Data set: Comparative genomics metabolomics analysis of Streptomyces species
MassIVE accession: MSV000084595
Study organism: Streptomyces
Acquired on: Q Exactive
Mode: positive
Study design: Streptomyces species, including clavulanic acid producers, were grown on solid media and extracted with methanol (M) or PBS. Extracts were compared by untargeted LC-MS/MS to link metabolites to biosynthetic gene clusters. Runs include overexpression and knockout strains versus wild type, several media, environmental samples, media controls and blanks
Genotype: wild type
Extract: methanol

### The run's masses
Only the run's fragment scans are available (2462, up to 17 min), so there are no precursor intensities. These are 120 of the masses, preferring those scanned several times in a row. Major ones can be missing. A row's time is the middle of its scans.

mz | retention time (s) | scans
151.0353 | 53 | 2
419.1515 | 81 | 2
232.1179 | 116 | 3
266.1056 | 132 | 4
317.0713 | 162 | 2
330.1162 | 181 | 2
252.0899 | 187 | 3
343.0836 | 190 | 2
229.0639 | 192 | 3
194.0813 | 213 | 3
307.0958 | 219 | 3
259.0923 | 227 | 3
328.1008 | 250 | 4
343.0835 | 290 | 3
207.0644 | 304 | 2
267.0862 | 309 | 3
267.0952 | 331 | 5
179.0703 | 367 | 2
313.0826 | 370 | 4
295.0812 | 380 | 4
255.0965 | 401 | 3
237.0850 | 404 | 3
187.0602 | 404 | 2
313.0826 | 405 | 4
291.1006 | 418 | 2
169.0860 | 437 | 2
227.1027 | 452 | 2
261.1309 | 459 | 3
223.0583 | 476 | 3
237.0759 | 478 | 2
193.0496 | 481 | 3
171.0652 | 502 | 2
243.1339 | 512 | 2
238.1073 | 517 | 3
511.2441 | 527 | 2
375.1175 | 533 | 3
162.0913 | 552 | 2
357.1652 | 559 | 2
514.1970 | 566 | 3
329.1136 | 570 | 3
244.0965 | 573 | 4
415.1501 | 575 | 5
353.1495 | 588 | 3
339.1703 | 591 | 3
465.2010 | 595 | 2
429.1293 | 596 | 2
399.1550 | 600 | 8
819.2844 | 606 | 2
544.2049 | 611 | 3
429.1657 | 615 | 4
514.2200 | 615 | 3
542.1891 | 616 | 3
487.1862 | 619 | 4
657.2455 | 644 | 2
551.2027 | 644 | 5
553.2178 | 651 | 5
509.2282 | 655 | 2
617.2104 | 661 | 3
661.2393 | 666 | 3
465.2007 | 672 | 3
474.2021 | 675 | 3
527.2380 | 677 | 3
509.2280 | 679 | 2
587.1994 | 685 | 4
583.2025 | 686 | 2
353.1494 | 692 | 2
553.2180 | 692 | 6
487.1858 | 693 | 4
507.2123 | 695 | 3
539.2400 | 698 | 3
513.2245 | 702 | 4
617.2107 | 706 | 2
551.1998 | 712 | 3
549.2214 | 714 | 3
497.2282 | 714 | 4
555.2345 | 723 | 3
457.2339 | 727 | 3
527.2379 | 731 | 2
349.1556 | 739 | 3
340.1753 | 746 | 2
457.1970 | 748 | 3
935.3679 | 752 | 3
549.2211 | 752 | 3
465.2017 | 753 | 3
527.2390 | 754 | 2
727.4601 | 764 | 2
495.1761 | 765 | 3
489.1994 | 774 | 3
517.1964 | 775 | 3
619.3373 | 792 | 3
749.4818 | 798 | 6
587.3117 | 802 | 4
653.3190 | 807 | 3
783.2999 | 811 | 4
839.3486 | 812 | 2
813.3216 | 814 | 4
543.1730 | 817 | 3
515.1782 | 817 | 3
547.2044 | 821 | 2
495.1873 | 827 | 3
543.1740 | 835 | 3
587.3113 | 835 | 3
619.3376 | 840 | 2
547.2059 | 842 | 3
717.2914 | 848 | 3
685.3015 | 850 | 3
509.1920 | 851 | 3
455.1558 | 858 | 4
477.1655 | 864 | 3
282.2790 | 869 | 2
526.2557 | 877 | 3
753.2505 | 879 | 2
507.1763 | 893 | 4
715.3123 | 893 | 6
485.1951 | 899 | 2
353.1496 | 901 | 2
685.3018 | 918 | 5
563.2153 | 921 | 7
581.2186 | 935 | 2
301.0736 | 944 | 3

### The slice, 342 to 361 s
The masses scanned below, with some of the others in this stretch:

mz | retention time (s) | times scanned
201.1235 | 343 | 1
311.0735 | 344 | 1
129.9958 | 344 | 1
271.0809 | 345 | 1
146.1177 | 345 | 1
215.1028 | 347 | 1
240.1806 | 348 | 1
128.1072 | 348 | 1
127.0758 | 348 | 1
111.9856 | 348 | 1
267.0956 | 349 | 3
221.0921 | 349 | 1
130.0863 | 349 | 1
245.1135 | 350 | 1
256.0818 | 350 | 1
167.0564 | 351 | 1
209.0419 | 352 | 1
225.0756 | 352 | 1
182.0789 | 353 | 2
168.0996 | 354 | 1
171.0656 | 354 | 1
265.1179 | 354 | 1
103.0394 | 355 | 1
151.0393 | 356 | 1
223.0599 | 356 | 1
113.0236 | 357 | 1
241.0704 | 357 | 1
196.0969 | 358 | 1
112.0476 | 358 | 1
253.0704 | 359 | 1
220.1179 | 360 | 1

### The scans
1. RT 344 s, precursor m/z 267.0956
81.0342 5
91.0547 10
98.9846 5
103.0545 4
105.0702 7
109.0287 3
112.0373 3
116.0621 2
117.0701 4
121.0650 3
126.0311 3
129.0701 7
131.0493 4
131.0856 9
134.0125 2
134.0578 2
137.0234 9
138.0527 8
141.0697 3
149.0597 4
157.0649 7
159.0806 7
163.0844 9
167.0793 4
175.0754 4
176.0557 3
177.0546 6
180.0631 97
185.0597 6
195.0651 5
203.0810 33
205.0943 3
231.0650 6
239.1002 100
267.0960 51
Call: Mass differences fit CO to 239.1002, CH2O2 + H2O to 203.0810. Fragments with one fitting formula: 137.0234 C7H5O3+, 129.0701 C10H9+.

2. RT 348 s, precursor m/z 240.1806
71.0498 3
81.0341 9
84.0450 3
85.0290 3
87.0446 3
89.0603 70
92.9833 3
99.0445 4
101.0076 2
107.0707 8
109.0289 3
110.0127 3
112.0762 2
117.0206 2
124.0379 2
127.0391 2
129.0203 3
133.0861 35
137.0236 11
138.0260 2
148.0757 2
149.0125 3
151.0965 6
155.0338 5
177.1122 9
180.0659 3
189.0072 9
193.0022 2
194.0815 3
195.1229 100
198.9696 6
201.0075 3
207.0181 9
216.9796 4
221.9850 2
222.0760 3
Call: Tentatively 3,6,9,12-Tetraoxatetradecan-1-ol, CCOCCOCCOCCOCCO (C10H22O5, [M+NH4]+). Confidence 0.69.
Peak formulas, by exact mass:
81.0341 C5H5O+
89.0603 C4H9O2+
107.0707 C4H11O3+ (loss of C6H15NO2)
151.0965 C6H15O4+ (loss of C4H11NO)
177.1122 C8H17O4+
195.1229 C8H19O5+ (loss of C2H7N)
Ranked candidates for C10H22O5 [M+NH4]+:
0.69 3,6,9,12-Tetraoxatetradecan-1-ol, CCOCCOCCOCCOCCO
0.31 none of these

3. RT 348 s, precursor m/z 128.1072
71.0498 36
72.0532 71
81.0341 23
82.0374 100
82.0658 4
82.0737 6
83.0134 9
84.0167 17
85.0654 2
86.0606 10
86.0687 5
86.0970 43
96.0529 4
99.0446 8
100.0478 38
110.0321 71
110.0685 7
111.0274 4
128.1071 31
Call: C7H14NO+; most likely C7H13NO as [M+H]+. No structure assigned. Some main peaks are unassigned, so the spectrum may be mixed.

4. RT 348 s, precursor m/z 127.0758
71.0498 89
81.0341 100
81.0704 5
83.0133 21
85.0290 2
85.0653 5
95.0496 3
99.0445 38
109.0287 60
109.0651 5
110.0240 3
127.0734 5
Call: C7H11O2+; most likely C7H10O2 as [M+H]+. No structure assigned. Confidence 0.79.
Peak formulas, by exact mass:
71.0498 C4H7O+ (loss of C3H4O)
81.0341 C5H5O+ (loss of C2H6O)
81.0704 C6H9+ (loss of CH2O2)
83.0133 C4H3O2+ (loss of C3H8)
85.0653 C5H9O+ (loss of C2H2O)
99.0445 C5H7O2+ (loss of C2H4)
109.0651 C7H9O+ (loss of H2O)
Ranked candidates for C7H10O2 [M+H]+:
0.34 2-(Ethoxymethyl)furan, CCOCc1ccco1
0.08 6-heptynoic acid, C#CCCCCC(=O)O
0.03 3-propylcyclobutane-1,2-dione, CCCC1CC(=O)C1=O
0.55 none of these

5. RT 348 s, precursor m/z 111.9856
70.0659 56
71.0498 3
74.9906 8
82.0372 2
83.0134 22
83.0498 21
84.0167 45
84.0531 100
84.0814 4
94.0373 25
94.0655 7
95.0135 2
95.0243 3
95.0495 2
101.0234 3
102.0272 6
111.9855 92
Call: Not annotated.

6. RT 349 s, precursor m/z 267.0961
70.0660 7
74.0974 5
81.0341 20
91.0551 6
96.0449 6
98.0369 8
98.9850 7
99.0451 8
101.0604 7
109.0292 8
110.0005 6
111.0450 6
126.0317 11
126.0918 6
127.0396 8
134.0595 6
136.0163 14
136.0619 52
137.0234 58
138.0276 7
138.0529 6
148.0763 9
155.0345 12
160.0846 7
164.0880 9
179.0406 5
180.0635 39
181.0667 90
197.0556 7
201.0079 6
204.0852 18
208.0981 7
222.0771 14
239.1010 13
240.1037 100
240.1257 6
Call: Mass differences fit CO to 239.1010. Fragments with one fitting formula: 155.0345 C7H7O4+, 136.0619 C5H6N5+, 127.0396 C6H7O3+, 126.0918 C7H12NO+, 96.0449 C5H6NO+, 81.0341 C5H5O+. Possible markers: 136.0619 (protonated adenine).

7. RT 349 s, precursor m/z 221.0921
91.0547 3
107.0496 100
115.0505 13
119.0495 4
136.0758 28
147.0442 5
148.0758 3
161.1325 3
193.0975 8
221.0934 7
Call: [M+H]+ of C11H12N2O3; probably O=C1CNC(=O)C(Cc2ccc(O)cc2)N1 or a near isomer. Confidence 0.71.
Peak formulas, by exact mass:
107.0496 C7H7O+ (loss of C4H6N2O2)
115.0505 C4H7N2O2+ (loss of C7H6O)
136.0758 C8H10NO+ (loss of C3H3NO2)
147.0442 C9H7O2+ (loss of C2H6N2O)
193.0975 C10H13N2O2+ (loss of CO)
221.0934 precursor

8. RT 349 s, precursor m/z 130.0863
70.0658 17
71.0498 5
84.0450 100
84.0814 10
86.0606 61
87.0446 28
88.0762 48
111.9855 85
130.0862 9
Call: C6H12NO2+; most likely C6H11NO2 as [M+H]+. No structure assigned. Confidence 0.82.
Peak formulas, by exact mass:
70.0658 C4H8N+ (loss of C2H4O2)
71.0498 C4H7O+ (loss of C2H5NO)
84.0450 C4H6NO+ (loss of C2H6O)
84.0814 C5H10N+ (loss of CH2O2)
86.0606 C4H8NO+ (loss of C2H4O)
87.0446 C4H7O2+ (loss of C2H5N)
88.0762 C4H10NO+ (loss of C2H2O)
130.0862 precursor

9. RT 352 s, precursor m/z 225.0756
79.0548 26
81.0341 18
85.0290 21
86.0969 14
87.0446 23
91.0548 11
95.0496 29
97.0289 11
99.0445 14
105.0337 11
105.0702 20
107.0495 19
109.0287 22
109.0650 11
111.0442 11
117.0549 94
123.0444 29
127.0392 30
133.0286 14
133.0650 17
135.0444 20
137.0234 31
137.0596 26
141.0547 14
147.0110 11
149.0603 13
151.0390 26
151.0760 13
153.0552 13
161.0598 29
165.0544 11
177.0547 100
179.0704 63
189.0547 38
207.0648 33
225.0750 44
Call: Formula only (level 4): C11H12O5, [M+H]+.
Peak formulas, by exact mass:
79.0548 C6H7+ (loss of C5H6O5)
81.0341 C5H5O+ (loss of C6H8O4)
85.0290 C4H5O2+ (loss of C7H8O3)
87.0446 C4H7O2+ (loss of C7H6O3)
91.0548 C7H7+ (loss of C4H6O5)
95.0496 C6H7O+ (loss of C5H6O4)
97.0289 C5H5O2+ (loss of C6H8O3)
99.0445 C5H7O2+ (loss of C6H6O3)
105.0337 C7H5O+ (loss of C4H8O4)
105.0702 C8H9+ (loss of C3H4O5)
107.0495 C7H7O+ (loss of C4H6O4)
109.0287 C6H5O2+ (loss of C5H8O3)
109.0650 C7H9O+ (loss of C4H4O4)
111.0442 C6H7O2+ (loss of C5H6O3)
117.0549 C5H9O3+ (loss of C6H4O2)
123.0444 C7H7O2+ (loss of C4H6O3)
127.0392 C6H7O3+ (loss of C5H6O2)
133.0286 C8H5O2+ (loss of C3H8O3)
133.0650 C9H9O+ (loss of C2H4O4)
135.0444 C8H7O2+ (loss of C3H6O3)
137.0234 C7H5O3+ (loss of C4H8O2)
137.0596 C8H9O2+ (loss of C3H4O3)
141.0547 C7H9O3+ (loss of C4H4O2)
149.0603 C9H9O2+ (loss of C2H4O3)
151.0390 C8H7O3+ (loss of C3H6O2)
151.0760 C9H11O2+ (loss of C2H2O3)
153.0552 C8H9O3+ (loss of C3H4O2)
161.0598 C10H9O2+ (loss of CH2O2 + H2O)
165.0544 C9H9O3+ (loss of C2H4O2)
177.0547 C10H9O3+ (loss of CH4O2)
179.0704 C10H11O3+ (loss of CH2O2)
189.0547 C11H9O3+ (loss of 2 H2O)
207.0648 C11H11O4+ (loss of H2O)
225.0750 precursor

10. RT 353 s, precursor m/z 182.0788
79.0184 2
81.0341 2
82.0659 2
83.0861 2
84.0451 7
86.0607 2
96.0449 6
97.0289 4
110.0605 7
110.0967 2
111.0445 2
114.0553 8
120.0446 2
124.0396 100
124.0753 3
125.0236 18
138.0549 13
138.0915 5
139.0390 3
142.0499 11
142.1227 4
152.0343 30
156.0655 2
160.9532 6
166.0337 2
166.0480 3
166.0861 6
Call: Composition C7H13NNaO3+; not identified further. This ion alone may not settle the call.

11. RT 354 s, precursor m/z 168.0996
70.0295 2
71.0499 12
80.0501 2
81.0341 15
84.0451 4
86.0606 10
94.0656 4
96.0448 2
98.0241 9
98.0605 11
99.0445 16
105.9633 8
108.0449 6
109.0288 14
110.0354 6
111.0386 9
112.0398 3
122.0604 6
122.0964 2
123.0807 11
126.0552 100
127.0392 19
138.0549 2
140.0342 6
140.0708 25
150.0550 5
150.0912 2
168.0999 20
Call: Ion formula probably C7H15NNaO2+. This ion alone may not settle the call. Some main peaks are unassigned, so the spectrum may be mixed.

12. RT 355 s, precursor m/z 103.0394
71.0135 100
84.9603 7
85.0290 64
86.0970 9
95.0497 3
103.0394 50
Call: C4H7O3+; most likely C4H6O3 as [M+H]+. No structure assigned. Confidence 0.90.
Peak formulas, by exact mass:
71.0135 C3H3O2+ (loss of CH4O)
85.0290 C4H5O2+ (loss of H2O)
103.0394 precursor
Ranked candidates for C4H6O3 [M+H]+:
0.10 Methyl 3-oxopropanoate, COC(=O)CC=O
0.03 Acetoacetic acid, CC(=O)CC(=O)O
0.87 none of these

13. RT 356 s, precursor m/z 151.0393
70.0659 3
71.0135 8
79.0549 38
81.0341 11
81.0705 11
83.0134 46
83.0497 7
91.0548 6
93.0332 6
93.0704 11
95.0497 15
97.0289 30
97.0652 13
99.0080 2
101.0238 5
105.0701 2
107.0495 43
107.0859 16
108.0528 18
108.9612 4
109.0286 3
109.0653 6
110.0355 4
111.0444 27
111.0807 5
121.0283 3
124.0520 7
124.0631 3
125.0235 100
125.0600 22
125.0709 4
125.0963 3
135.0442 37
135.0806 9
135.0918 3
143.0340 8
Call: Composition C8H7O3+; not identified further. Confidence 1.00.
Peak formulas, by exact mass:
71.0135 C3H3O2+ (loss of C5H4O)
79.0549 C6H7+ (loss of C2O3)
81.0341 C5H5O+ (loss of C3H2O2)
83.0134 C4H3O2+ (loss of C4H4O)
93.0332 C6H5O+ (loss of C2H2O2)
95.0497 C6H7O+ (loss of C2O2)
97.0289 C5H5O2+ (loss of C3H2O)
101.0238 C4H5O3+ (loss of C4H2)
107.0495 C7H7O+ (loss of CO2)
125.0235 C6H5O3+ (loss of C2H2)

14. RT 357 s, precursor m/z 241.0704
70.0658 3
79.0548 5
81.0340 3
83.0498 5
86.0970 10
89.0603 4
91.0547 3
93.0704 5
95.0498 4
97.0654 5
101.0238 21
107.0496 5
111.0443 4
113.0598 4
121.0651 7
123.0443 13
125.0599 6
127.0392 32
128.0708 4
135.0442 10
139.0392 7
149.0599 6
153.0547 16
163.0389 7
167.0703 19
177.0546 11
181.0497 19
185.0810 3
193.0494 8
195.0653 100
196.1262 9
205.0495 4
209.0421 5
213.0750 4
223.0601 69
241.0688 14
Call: Formula C11H12O6 ([M+H]+), rings plus double bonds: 6. No structure assigned.
Peak formulas, by exact mass:
79.0548 C6H7+ (loss of C5H6O6)
83.0498 C5H7O+ (loss of C6H6O5)
89.0603 C4H9O2+ (loss of C7H4O4)
93.0704 C7H9+ (loss of C4H4O6)
95.0498 C6H7O+ (loss of C5H6O5)
97.0654 C6H9O+ (loss of C5H4O5)
101.0238 C4H5O3+ (loss of C7H8O3)
107.0496 C7H7O+ (loss of C4H6O5)
111.0443 C6H7O2+ (loss of C5H6O4)
121.0651 C8H9O+ (loss of C3H4O5)
123.0443 C7H7O2+ (loss of C4H6O4)
125.0599 C7H9O2+ (loss of C4H4O4)
127.0392 C6H7O3+ (loss of C5H6O3)
135.0442 C8H7O2+ (loss of C3H6O4)
139.0392 C7H7O3+ (loss of C4H6O3)
149.0599 C9H9O2+ (loss of C2H4O4)
153.0547 C8H9O3+ (loss of C3H4O3)
163.0389 C9H7O3+ (loss of C2H6O3)
167.0703 C9H11O3+ (loss of C2H2O3)
177.0546 C10H9O3+ (loss of CH2O2 + H2O)
181.0497 C9H9O4+ (loss of C2H4O2)
193.0494 C10H9O4+ (loss of CH4O2)
195.0653 C10H11O4+ (loss of CH2O2)
223.0601 C11H11O5+ (loss of H2O)
241.0688 precursor

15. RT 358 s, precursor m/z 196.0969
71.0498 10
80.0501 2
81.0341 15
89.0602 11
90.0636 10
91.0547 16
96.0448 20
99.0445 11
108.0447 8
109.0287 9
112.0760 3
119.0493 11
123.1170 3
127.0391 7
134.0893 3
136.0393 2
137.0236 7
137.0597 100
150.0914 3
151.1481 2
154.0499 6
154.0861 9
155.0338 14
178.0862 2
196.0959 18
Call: [M+H]+, C10H13NO3, CC(=O)NCCc1ccc(O)c(O)c1, N-Acetyldopamine [level 2].
Peak formulas, by exact mass:
71.0498 C4H7O+ (loss of C6H7NO2)
80.0501 C5H6N+ (loss of C5H8O3)
81.0341 C5H5O+ (loss of C5H9NO2)
89.0602 C4H9O2+ (loss of C6H5NO)
91.0547 C7H7+ benzyl/tropylium
96.0448 C5H6NO+ (loss of C5H8O2)
99.0445 C5H7O2+ (loss of C5H7NO)
108.0447 C6H6NO+ (loss of C4H8O2)
109.0287 C6H5O2+ (piece *c1ccc(O)c(O)c1)
112.0760 C6H10NO+ (loss of C4H4O2)
119.0493 C8H7O+ (loss of C2H7NO2)
127.0391 C6H7O3+ (loss of C4H7N)
137.0236 C7H5O3+ (loss of C3H9N)
137.0597 C8H9O2+ (piece *CCc1ccc(O)c(O)c1)
150.0914 C9H12NO+ (loss of CH2O2)
154.0499 C7H8NO3+ (loss of C3H6)
154.0861 C8H12NO2+ (loss of C2H2O)
178.0862 C10H12NO2+ (loss of H2O)
196.0959 precursor

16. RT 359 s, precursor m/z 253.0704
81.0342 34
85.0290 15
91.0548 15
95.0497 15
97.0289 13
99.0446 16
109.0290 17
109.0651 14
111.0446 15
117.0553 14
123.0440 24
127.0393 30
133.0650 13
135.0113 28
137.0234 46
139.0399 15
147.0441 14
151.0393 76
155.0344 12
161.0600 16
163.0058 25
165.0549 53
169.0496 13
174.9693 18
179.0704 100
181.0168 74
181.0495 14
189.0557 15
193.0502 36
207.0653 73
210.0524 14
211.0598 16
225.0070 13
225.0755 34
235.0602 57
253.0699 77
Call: C12H13O6+; most likely C12H12O6 as [M+H]+. No structure assigned. Confidence 0.80.
Peak formulas, by exact mass:
81.0342 C5H5O+ (loss of C7H8O5)
85.0290 C4H5O2+ (loss of C8H8O4)
91.0548 C7H7+ (loss of C5H6O6)
95.0497 C6H7O+ (loss of C6H6O5)
97.0289 C5H5O2+ (loss of C7H8O4)
99.0446 C5H7O2+ (loss of C7H6O4)
109.0290 C6H5O2+ (loss of C6H8O4)
109.0651 C7H9O+ (loss of C5H4O5)
111.0446 C6H7O2+ (loss of C6H6O4)
117.0553 C5H9O3+ (loss of C7H4O3)
123.0440 C7H7O2+ (loss of C5H6O4)
127.0393 C6H7O3+ (loss of C6H6O3)
133.0650 C9H9O+ (loss of C3H4O5)
137.0234 C7H5O3+ (loss of C5H8O3)
139.0399 C7H7O3+ (loss of C5H6O3)
147.0441 C9H7O2+ (loss of C3H6O4)
151.0393 C8H7O3+ (loss of C4H6O3)
155.0344 C7H7O4+ (loss of C5H6O2)
161.0600 C10H9O2+ (loss of C2H4O4)
165.0549 C9H9O3+ (loss of C3H4O3)
169.0496 C8H9O4+ (loss of C4H4O2)
179.0704 C10H11O3+ (loss of C2H2O3)
181.0495 C9H9O4+ (loss of C3H4O2)
189.0557 C11H9O3+ (loss of CH2O2 + H2O)
193.0502 C10H9O4+ (loss of C2H4O2)
207.0653 C11H11O4+ (loss of CH2O2)
210.0524 C10H10O5+•
211.0598 C10H11O5+ (loss of C2H2O)
225.0755 C11H13O5+ (loss of CO)
235.0602 C12H11O5+ (loss of H2O)
253.0699 precursor

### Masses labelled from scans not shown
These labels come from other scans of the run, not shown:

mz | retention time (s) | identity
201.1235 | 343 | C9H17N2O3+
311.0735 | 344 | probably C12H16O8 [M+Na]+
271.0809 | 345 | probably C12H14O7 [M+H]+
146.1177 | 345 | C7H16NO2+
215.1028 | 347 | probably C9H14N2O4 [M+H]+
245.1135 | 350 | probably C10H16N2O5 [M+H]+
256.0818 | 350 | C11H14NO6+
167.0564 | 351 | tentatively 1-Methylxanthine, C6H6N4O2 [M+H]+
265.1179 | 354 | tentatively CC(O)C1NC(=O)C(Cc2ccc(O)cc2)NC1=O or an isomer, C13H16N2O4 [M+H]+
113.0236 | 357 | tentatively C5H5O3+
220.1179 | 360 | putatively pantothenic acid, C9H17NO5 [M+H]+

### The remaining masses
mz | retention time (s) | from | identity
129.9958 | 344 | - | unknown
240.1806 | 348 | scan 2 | tentatively 3,6,9,12-Tetraoxatetradecan-1-ol, C10H22O5 [M+NH4]+, usually a lab contaminant
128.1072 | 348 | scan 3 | probably C7H13NO [M+H]+ (the spectrum may be mixed)
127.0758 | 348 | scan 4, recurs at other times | probably C7H10O2 [M+H]+ (perhaps background, or a peak's tail)
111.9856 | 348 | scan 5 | unknown
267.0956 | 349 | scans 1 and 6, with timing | probably [M+Na]+ of the molecule that gives 245.1135 (C10H16N2O5)
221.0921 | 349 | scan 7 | likely O=C1CNC(=O)C(Cc2ccc(O)cc2)N1 or an isomer, C11H12N2O3 [M+H]+
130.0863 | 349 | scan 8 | probably C6H11NO2 [M+H]+
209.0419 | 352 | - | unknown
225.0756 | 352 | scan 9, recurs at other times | probably C11H12O5 [M+H]+ (perhaps background, or a peak's tail)
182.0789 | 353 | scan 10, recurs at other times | probably C7H13NNaO3+ (perhaps background, or a peak's tail)
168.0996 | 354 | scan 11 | tentatively C7H15NNaO2+ (the spectrum may be mixed)
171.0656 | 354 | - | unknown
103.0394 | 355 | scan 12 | probably C4H6O3 [M+H]+
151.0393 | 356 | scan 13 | C8H7O3+
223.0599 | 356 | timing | probably [M+H-H2O]+ of the molecule that gives 241.0704 (C11H12O6)
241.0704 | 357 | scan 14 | probably C11H12O6 [M+H]+
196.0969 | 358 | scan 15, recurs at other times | putatively N-Acetyldopamine, C10H13NO3 [M+H]+ (perhaps background, or a peak's tail)
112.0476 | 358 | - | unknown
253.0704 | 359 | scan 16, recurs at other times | probably C12H12O6 [M+H]+ (perhaps background, or a peak's tail)

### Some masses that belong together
- At 350 s, 2 masses probably come from one molecule, C10H16N2O5: 245.1135 [M+H]+ and 267.0956 [M+Na]+.
- At 357 s, 2 masses probably come from one molecule, C11H12O6: 241.0704 [M+H]+ and 223.0599 [M+H-H2O]+.